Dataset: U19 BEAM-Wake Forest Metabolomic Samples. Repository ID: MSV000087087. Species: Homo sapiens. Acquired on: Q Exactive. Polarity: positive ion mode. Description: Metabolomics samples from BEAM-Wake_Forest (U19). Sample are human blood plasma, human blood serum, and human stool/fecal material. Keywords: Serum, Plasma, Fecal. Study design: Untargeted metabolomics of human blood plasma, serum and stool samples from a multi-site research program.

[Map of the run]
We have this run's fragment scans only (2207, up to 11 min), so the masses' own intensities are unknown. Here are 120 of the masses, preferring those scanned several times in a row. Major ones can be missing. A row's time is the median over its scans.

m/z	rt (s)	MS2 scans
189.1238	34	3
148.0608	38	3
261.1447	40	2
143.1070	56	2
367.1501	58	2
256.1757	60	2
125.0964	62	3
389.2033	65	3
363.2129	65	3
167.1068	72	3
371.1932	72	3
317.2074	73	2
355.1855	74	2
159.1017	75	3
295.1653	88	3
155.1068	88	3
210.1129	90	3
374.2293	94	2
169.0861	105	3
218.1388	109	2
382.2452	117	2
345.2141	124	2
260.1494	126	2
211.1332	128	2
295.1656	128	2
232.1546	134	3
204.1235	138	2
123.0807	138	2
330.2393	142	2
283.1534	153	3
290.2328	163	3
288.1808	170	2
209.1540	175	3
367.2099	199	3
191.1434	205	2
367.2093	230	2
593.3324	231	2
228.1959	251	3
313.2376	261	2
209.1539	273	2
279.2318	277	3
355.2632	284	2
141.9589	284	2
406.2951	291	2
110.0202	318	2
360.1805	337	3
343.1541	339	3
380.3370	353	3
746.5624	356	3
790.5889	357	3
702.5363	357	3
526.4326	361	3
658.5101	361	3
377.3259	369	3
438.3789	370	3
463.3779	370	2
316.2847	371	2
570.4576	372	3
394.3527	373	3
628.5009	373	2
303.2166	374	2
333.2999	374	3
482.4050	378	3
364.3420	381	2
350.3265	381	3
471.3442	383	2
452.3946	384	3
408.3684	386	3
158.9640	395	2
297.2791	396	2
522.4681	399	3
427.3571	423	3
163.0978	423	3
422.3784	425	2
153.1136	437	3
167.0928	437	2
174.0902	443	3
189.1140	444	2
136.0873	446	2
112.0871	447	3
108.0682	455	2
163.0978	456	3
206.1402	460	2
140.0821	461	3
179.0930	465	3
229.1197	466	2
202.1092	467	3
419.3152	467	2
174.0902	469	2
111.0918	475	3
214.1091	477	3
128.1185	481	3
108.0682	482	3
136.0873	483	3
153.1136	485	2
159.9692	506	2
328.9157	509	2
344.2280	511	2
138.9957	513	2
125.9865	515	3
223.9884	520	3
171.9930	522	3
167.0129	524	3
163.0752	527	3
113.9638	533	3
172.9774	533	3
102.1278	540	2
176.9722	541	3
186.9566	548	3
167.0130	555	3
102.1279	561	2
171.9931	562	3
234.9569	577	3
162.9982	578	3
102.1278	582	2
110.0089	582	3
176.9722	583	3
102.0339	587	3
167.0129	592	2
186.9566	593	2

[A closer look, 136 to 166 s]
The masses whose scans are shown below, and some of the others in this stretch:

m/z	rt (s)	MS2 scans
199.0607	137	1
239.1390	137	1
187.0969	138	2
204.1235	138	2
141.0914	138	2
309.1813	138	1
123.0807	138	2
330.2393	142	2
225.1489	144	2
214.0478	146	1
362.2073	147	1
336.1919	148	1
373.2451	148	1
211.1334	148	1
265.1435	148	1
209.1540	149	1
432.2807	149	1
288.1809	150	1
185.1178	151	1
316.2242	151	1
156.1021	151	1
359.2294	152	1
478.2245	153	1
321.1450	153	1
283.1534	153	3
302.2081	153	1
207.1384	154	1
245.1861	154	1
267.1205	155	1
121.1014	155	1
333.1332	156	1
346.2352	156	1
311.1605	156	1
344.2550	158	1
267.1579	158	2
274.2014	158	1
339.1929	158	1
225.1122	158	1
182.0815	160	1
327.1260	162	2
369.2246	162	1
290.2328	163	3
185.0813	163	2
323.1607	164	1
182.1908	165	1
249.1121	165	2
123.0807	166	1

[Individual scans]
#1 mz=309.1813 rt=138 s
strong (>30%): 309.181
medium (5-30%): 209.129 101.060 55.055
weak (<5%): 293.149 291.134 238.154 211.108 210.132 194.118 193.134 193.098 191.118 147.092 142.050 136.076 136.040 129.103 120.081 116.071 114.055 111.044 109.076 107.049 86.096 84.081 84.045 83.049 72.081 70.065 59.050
Tentative composition C16H25N2O4+. May be an in-source fragment.
Peak formulas, by exact mass: 309.181: precursor; 293.149: C15H21N2O4+ loss of CH4; 211.108: C10H15N2O3+ loss of C6H10O; 209.129: C11H17N2O2+; 194.118: C11H16NO2+; 193.098: C10H13N2O2+; 191.118: C11H15N2O+; 147.092: C9H11N2+; 142.050: C6H8NO3+; 129.103: C6H13N2O+; 116.071: C5H10NO2+; 114.055: C5H8NO2+; 109.076: C6H9N2+; 101.060: C5H9O2+; 86.096: C5H12N+; 84.081: C5H10N+; 84.045: C4H6NO+; 83.049: C5H7O+; 72.081: C4H10N+; 70.065: C4H8N+; 55.055: C4H7+

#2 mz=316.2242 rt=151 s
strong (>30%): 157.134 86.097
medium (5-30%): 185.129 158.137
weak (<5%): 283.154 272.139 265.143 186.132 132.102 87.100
Likely formula C15H29N3O4 ([M+H]+, ion C15H30N3O4+).
Ranked candidates for C15H29N3O4 [M+H]+: 8% Ala-Ile-Ile, CCC(C)C(NC(=O)C(NC(=O)C(C)N)C(C)CC)C(=O)O; 6% Ala-Ile-Leu, CCC(C)C(NC(=O)C(C)N)C(=O)NC(CC(C)C)C(=O)O; 5% Ala-Leu-Ile, CCC(C)C(NC(=O)C(CC(C)C)NC(=O)C(C)N)C(=O)O; 3% Ala-Leu-Leu, CC(C)CC(NC(=O)C(CC(C)C)NC(=O)C(C)N)C(=O)O; 78% not listed
Peak formulas, by exact mass: 185.129: C9H17N2O2+; 157.134: C8H17N2O+; 132.102: C6H14NO2+; 86.097: C5H12N+

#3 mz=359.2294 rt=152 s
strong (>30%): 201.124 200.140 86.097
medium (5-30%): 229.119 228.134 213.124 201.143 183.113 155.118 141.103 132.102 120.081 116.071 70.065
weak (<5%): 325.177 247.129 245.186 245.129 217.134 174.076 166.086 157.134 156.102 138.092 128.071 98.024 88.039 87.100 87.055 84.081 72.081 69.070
Tentatively Asn-Leu-Ile, CCC(C)C(NC(=O)C(CC(C)C)NC(=O)C(N)CC(N)=O)C(=O)O or a related isomer (C16H30N4O5, [M+H]+). Class: Polypeptides.
Peak formulas, by exact mass: 229.119: C10H17N2O4+; 228.134: C10H18N3O3+; 217.134: C13H17N2O+; 213.124: C10H17N2O3+; 201.124: C9H17N2O3+; 200.140: C9H18N3O2+; 183.113: C9H15N2O2+; 155.118: C8H15N2O+; 141.103: C7H13N2O+; 132.102: C6H14NO2+; 120.081: C8H10N+; 116.071: C5H10NO2+; 86.097: C5H12N+; 70.065: C4H8N+

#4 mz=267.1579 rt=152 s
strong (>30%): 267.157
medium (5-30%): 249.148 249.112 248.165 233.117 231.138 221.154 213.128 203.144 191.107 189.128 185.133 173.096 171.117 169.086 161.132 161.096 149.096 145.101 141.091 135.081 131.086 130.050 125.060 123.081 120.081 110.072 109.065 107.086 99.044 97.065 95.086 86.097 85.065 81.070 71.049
Precursor loses H2O to 249.148, 2 H2O to 231.138, 3 H2O to 213.128. By mass alone: 161.132 C12H17+, 149.096 C10H13O+, 145.101 C11H13+, 141.091 C8H13O2+, 135.081 C9H11O+, 131.086 C10H11+, 125.060 C7H9O2+, 123.081 C8H11O+, 120.081 C8H10N+, 110.072 C5H8N3+, 109.065 C7H9O+, 107.086 C8H11+, 99.044 C5H7O2+, 97.065 C6H9O+, 95.086 C7H11+, 86.097 C5H12N+, 85.065 C5H9O+, 81.070 C6H9+, 71.049 C4H7O+.

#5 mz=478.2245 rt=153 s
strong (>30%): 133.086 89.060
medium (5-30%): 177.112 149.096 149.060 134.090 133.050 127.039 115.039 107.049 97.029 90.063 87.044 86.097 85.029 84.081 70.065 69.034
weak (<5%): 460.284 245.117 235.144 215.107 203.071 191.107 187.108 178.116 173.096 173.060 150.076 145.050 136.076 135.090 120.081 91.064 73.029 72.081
By mass alone: 149.096 C10H13O+, 133.086 C6H13O3+, 133.050 C5H9O4+, 127.039 C6H7O3+, 115.039 C5H7O3+, 107.049 C7H7O+, 97.029 C5H5O2+, 89.060 C4H9O2+, 87.044 C4H7O2+, 86.097 C5H12N+, 85.029 C4H5O2+, 84.081 C5H10N+, 70.065 C4H8N+, 69.034 C4H5O+.

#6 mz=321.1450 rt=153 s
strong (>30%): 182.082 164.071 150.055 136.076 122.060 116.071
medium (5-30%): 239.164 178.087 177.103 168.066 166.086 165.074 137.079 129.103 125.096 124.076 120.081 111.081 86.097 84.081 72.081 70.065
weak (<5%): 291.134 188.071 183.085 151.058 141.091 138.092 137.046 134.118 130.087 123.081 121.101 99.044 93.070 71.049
Ranked ion formulas (unconfirmed): C16H21N2O5+ 0.51. If right, neutral C16H20N2O5, [M+H]+. If C16H21N2O5+: fragments: 182.082 C9H12NO3+, 178.087 C10H12NO2+, 177.103 C10H13N2O+, 168.066 C8H10NO3+, 166.086 C9H12NO2+, 164.071 C9H10NO2+, 150.055 C8H8NO2+, 136.076 C8H10NO+, 130.087 C6H12NO2+, 129.103 C6H13N2O+, 125.096 C8H13O+, 124.076 C7H10NO+, 122.060 C7H8NO+, 120.081 C8H10N+, 116.071 C5H10NO2+, 111.081 C7H11O+, 93.070 C7H9+, 86.097 C5H12N+, 84.081 C5H10N+, 72.081 C4H10N+, 70.065 C4H8N+.

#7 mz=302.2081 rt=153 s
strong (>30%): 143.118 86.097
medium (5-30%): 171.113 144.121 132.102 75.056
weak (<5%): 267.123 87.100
Likely formula C14H27N3O4 ([M+H]+, ion C14H28N3O4+).
Ranked candidates for C14H27N3O4 [M+H]+: 17% Gly-Ile-Ile, CCC(C)C(NC(=O)C(NC(=O)CN)C(C)CC)C(=O)O; 5% Gly-Leu-Ile, CCC(C)C(NC(=O)C(CC(C)C)NC(=O)CN)C(=O)O; 4% Gly-Ile-Leu, CCC(C)C(NC(=O)CN)C(=O)NC(CC(C)C)C(=O)O; 74% not listed
Peak formulas, by exact mass: 171.113: C8H15N2O2+; 143.118: C7H15N2O+; 132.102: C6H14NO2+; 86.097: C5H12N+; 75.056: C2H7N2O+

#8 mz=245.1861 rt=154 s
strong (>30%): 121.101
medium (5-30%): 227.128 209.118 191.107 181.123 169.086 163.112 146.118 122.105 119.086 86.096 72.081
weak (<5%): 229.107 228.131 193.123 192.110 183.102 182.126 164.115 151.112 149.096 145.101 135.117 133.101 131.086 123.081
Likely formula C12H24N2O3 ([M+H]+, ion C12H25N2O3+). Class: Carboxylic acids and derivatives. This scan alone may not settle the call.
Ranked candidates for C12H24N2O3 [M+H]+: 14% COC(=O)C(CC(C)C)NC(=O)C(N)C(C)C; 86% not listed
Peak formulas, by exact mass: 181.123: C11H17O2+; 163.112: C11H15O+; 149.096: C10H13O+; 146.118: C7H16NO2+ loss of C5H9NO; 135.117: C10H15+; 121.101: C9H13+; 119.086: C9H11+; 86.096: C5H12N+; 72.081: C4H10N+

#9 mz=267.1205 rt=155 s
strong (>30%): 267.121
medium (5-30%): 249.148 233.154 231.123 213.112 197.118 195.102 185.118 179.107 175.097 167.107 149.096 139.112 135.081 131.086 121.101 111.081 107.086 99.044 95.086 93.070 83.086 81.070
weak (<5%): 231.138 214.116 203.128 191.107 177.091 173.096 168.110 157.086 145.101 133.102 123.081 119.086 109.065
Likely formula C12H20O5 ([M+Na]+, ion C12H20NaO5+).
Peak formulas, by exact mass: 267.121: precursor; 231.123: C11H19O5+ loss of CHNa; 213.112: C11H17O4+ loss of CH3NaO; 203.128: C10H19O4+ loss of C2HNaO; 197.118: C11H17O3+ loss of CH3NaO2; 195.102: C11H15O3+; 191.107: C12H15O2+; 185.118: C10H17O3+ loss of C2H3NaO2; 179.107: C11H15O2+; 177.091: C11H13O2+; 175.097: C8H15O4+ loss of C4H5NaO; 173.096: C12H13O+; 167.107: C10H15O2+; 157.086: C8H13O3+; 149.096: C10H13O+; 145.101: C11H13+; 139.112: C9H15O+; 135.081: C9H11O+; 133.102: C10H13+; 131.086: C10H11+; 123.081: C8H11O+; 121.101: C9H13+; 119.086: C9H11+; 111.081: C7H11O+; 109.065: C7H9O+; 107.086: C8H11+; 99.044: C5H7O2+; 95.086: C7H11+; 93.070: C7H9+; 83.086: C6H11+; 81.070: C6H9+

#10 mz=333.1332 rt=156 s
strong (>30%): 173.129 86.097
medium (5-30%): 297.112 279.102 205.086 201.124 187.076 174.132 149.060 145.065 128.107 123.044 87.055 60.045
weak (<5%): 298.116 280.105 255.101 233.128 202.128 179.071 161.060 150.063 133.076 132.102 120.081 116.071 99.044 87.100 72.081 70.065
Precursor loses 2 H2O to 297.112, 3 H2O to 279.102. By mass alone: 173.129 C8H17N2O2+, 128.107 C7H14NO+, 123.044 C7H7O2+, 87.055 C3H7N2O+, 86.097 C5H12N+, 60.045 C2H6NO+.

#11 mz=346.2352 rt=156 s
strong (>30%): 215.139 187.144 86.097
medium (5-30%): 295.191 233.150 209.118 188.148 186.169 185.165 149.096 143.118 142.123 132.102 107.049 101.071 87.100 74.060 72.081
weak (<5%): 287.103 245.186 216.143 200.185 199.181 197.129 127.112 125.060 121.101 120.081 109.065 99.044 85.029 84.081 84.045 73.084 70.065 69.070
Likely formula C16H31N3O5 ([M+H]+, ion C16H32N3O5+). Class: Polypeptides.
Ranked candidates for C16H31N3O5 [M+H]+: 13% Thr-Ile-Ile, CCC(C)C(NC(=O)C(NC(=O)C(N)C(C)O)C(C)CC)C(=O)O; 7% Thr-Ile-Leu, CCC(C)C(NC(=O)C(N)C(C)O)C(=O)NC(CC(C)C)C(=O)O; 5% Thr-Leu-Ile, CCC(C)C(NC(=O)C(CC(C)C)NC(=O)C(N)C(C)O)C(=O)O; 75% not listed
Peak formulas, by exact mass: 233.150: C10H21N2O4+; 215.139: C10H19N2O3+; 197.129: C10H17N2O2+; 187.144: C9H19N2O2+; 185.165: C10H21N2O+; 149.096: C10H13O+; 143.118: C7H15N2O+; 142.123: C8H16NO+; 132.102: C6H14NO2+; 107.049: C7H7O+; 101.071: C4H9N2O+; 86.097: C5H12N+; 74.060: C3H8NO+; 72.081: C4H10N+

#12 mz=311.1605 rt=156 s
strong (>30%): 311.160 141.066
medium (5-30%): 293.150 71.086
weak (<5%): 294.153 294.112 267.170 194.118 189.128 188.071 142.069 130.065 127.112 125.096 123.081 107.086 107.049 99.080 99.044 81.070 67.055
Tentative composition C15H23N2O5+. This spectrum alone may not be enough to confirm it.
Peak formulas, by exact mass: 311.160: precursor; 293.150: C15H21N2O4+ loss of H2O; 267.170: C14H23N2O3+ loss of CO2; 141.066: C6H9N2O2+; 130.065: C9H8N+; 125.096: C8H13O+; 123.081: C8H11O+; 107.049: C7H7O+; 99.080: C6H11O+; 99.044: C5H7O2+; 71.086: C5H11+

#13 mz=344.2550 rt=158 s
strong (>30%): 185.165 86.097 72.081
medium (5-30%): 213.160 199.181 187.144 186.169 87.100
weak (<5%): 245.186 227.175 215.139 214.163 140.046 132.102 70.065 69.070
Likely formula C17H33N3O4 ([M+H]+, ion C17H34N3O4+). Class: Polypeptides.
Ranked candidates for C17H33N3O4 [M+H]+: 6% Val-Ile-Ile, CCC(C)C(NC(=O)C(NC(=O)C(N)C(C)C)C(C)CC)C(=O)O; 4% Val-Ile-Leu, CCC(C)C(NC(=O)C(N)C(C)C)C(=O)NC(CC(C)C)C(=O)O; 3% Val-Leu-Ile, CCC(C)C(NC(=O)C(CC(C)C)NC(=O)C(N)C(C)C)C(=O)O; 87% not listed
Peak formulas, by exact mass: 245.186: C12H25N2O3+ loss of C5H9NO; 213.160: C11H21N2O2+; 199.181: C11H23N2O+; 187.144: C9H19N2O2+; 185.165: C10H21N2O+; 86.097: C5H12N+; 72.081: C4H10N+

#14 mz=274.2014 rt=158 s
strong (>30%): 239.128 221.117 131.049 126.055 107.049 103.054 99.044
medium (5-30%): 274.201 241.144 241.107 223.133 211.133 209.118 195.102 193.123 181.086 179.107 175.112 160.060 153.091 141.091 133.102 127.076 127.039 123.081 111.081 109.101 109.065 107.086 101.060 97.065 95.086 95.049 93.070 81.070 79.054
Tentative composition C14H28NO4+.
Peak formulas, by exact mass: 274.201: precursor; 211.133: C12H19O3+; 193.123: C12H17O2+; 179.107: C11H15O2+; 175.112: C12H15O+; 160.060: C6H10NO4+; 141.091: C8H13O2+; 133.102: C10H13+; 131.049: C9H7O+; 127.076: C7H11O2+; 127.039: C6H7O3+; 123.081: C8H11O+; 111.081: C7H11O+; 109.101: C8H13+; 109.065: C7H9O+; 107.086: C8H11+; 107.049: C7H7O+; 103.054: C8H7+; 101.060: C5H9O2+; 99.044: C5H7O2+; 97.065: C6H9O+; 95.086: C7H11+; 95.049: C6H7O+; 93.070: C7H9+; 81.070: C6H9+; 79.054: C6H7+

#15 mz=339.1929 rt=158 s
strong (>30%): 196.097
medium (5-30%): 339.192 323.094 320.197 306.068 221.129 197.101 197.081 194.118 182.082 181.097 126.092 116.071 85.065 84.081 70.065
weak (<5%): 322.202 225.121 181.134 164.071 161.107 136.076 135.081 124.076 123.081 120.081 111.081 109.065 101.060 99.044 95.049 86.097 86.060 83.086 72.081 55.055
Tentative composition C17H27N2O5+. This scan alone may not settle the call.
Peak formulas, by exact mass: 339.192: precursor; 221.129: C12H17N2O2+; 197.081: C10H13O4+; 196.097: C10H14NO3+; 194.118: C11H16NO2+; 182.082: C9H12NO3+; 181.097: C9H13N2O2+; 136.076: C8H10NO+; 126.092: C7H12NO+; 124.076: C7H10NO+; 116.071: C5H10NO2+; 86.097: C5H12N+; 85.065: C5H9O+; 84.081: C5H10N+; 70.065: C4H8N+; 55.055: C4H7+

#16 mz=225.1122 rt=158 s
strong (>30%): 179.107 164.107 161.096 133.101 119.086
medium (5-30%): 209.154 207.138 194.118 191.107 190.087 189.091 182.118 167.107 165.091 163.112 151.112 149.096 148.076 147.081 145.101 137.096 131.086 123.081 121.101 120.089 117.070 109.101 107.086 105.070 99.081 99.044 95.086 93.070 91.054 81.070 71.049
Likely formula C12H16O4 ([M+H]+, ion C12H17O4+).
Peak formulas, by exact mass: 189.091: C12H13O2+ loss of 2 H2O; 179.107: C11H15O2+ loss of CH2O2; 167.107: C10H15O2+ loss of C2H2O2; 165.091: C10H13O2+ loss of C2H4O2; 163.112: C11H15O+ loss of CH2O3; 161.096: C11H13O+ loss of CH2O2 + H2O; 151.112: C10H15O+ loss of C2H2O3; 149.096: C10H13O+ loss of C2H4O3; 147.081: C10H11O+ loss of C2H6O3; 145.101: C11H13+ loss of CH4O4; 137.096: C9H13O+ loss of C3H4O3; 133.101: C10H13+ loss of C2H4O4; 131.086: C10H11+ loss of C2H6O4; 123.081: C8H11O+; 121.101: C9H13+; 119.086: C9H11+; 117.070: C9H9+; 109.101: C8H13+; 107.086: C8H11+; 105.070: C8H9+; 99.081: C6H11O+; 99.044: C5H7O2+; 95.086: C7H11+; 93.070: C7H9+; 91.054: C7H7+; 81.070: C6H9+; 71.049: C4H7O+

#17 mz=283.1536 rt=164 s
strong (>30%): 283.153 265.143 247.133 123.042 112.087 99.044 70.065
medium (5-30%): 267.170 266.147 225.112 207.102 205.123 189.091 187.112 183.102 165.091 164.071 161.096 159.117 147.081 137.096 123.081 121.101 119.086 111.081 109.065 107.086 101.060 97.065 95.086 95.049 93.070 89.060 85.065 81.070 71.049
Precursor loses H2O to 265.143, 2 H2O to 247.133, C6H10O4 to 137.096, C6H10O5 to 121.101. By mass alone: 159.117 C12H15+, 137.096 C9H13O+, 123.081 C8H11O+, 121.101 C9H13+, 119.086 C9H11+, 112.087 C5H10N3+, 111.081 C7H11O+, 109.065 C7H9O+, 107.086 C8H11+, 101.060 C5H9O2+, 99.044 C5H7O2+, 97.065 C6H9O+, 95.086 C7H11+, 95.049 C6H7O+, 93.070 C7H9+, 89.060 C4H9O2+, 85.065 C5H9O+, 81.070 C6H9+, 71.049 C4H7O+, 70.065 C4H8N+.

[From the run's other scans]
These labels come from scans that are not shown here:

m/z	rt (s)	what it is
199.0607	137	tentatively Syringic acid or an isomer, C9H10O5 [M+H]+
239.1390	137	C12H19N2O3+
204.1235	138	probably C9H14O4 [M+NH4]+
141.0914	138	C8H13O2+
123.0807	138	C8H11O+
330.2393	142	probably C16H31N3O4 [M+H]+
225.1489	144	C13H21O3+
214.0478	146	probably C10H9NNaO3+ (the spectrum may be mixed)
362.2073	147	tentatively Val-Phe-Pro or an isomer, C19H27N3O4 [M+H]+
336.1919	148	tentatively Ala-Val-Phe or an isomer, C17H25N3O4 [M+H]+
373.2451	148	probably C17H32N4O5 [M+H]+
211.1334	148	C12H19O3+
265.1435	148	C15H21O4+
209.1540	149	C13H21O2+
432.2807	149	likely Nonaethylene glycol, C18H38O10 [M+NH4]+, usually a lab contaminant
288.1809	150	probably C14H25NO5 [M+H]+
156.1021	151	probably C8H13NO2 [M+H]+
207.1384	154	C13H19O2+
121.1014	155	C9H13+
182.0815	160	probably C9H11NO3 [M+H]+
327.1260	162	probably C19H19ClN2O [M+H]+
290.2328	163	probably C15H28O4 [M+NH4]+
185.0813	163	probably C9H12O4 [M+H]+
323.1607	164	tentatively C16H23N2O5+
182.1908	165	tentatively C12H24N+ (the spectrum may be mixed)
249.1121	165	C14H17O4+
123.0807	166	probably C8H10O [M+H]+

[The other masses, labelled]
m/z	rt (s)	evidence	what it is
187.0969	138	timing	probably [M+H]+ of the molecule that gives 204.1235 (C9H14O4)
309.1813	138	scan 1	tentatively C16H25N2O4+
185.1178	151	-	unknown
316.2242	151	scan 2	probably C15H29N3O4 [M+H]+
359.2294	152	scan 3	tentatively Asn-Leu-Ile or an isomer, C16H30N4O5 [M+H]+
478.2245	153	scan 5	unknown
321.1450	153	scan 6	unknown
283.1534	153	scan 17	unknown
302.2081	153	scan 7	probably C14H27N3O4 [M+H]+
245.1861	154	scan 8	probably C12H24N2O3 [M+H]+
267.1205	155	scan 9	probably C12H20O5 [M+Na]+
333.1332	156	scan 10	unknown
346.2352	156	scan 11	probably C16H31N3O5 [M+H]+
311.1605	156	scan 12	tentatively C15H23N2O5+
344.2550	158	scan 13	probably C17H33N3O4 [M+H]+
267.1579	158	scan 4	unknown
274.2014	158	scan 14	tentatively C14H28NO4+
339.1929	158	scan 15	tentatively C17H27N2O5+
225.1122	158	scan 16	probably C12H16O4 [M+H]+
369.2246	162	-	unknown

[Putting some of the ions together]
- At 138 s, 2 masses probably come from one molecule, C9H14O4: 204.1235 [M+NH4]+ and 187.0969 [M+H]+.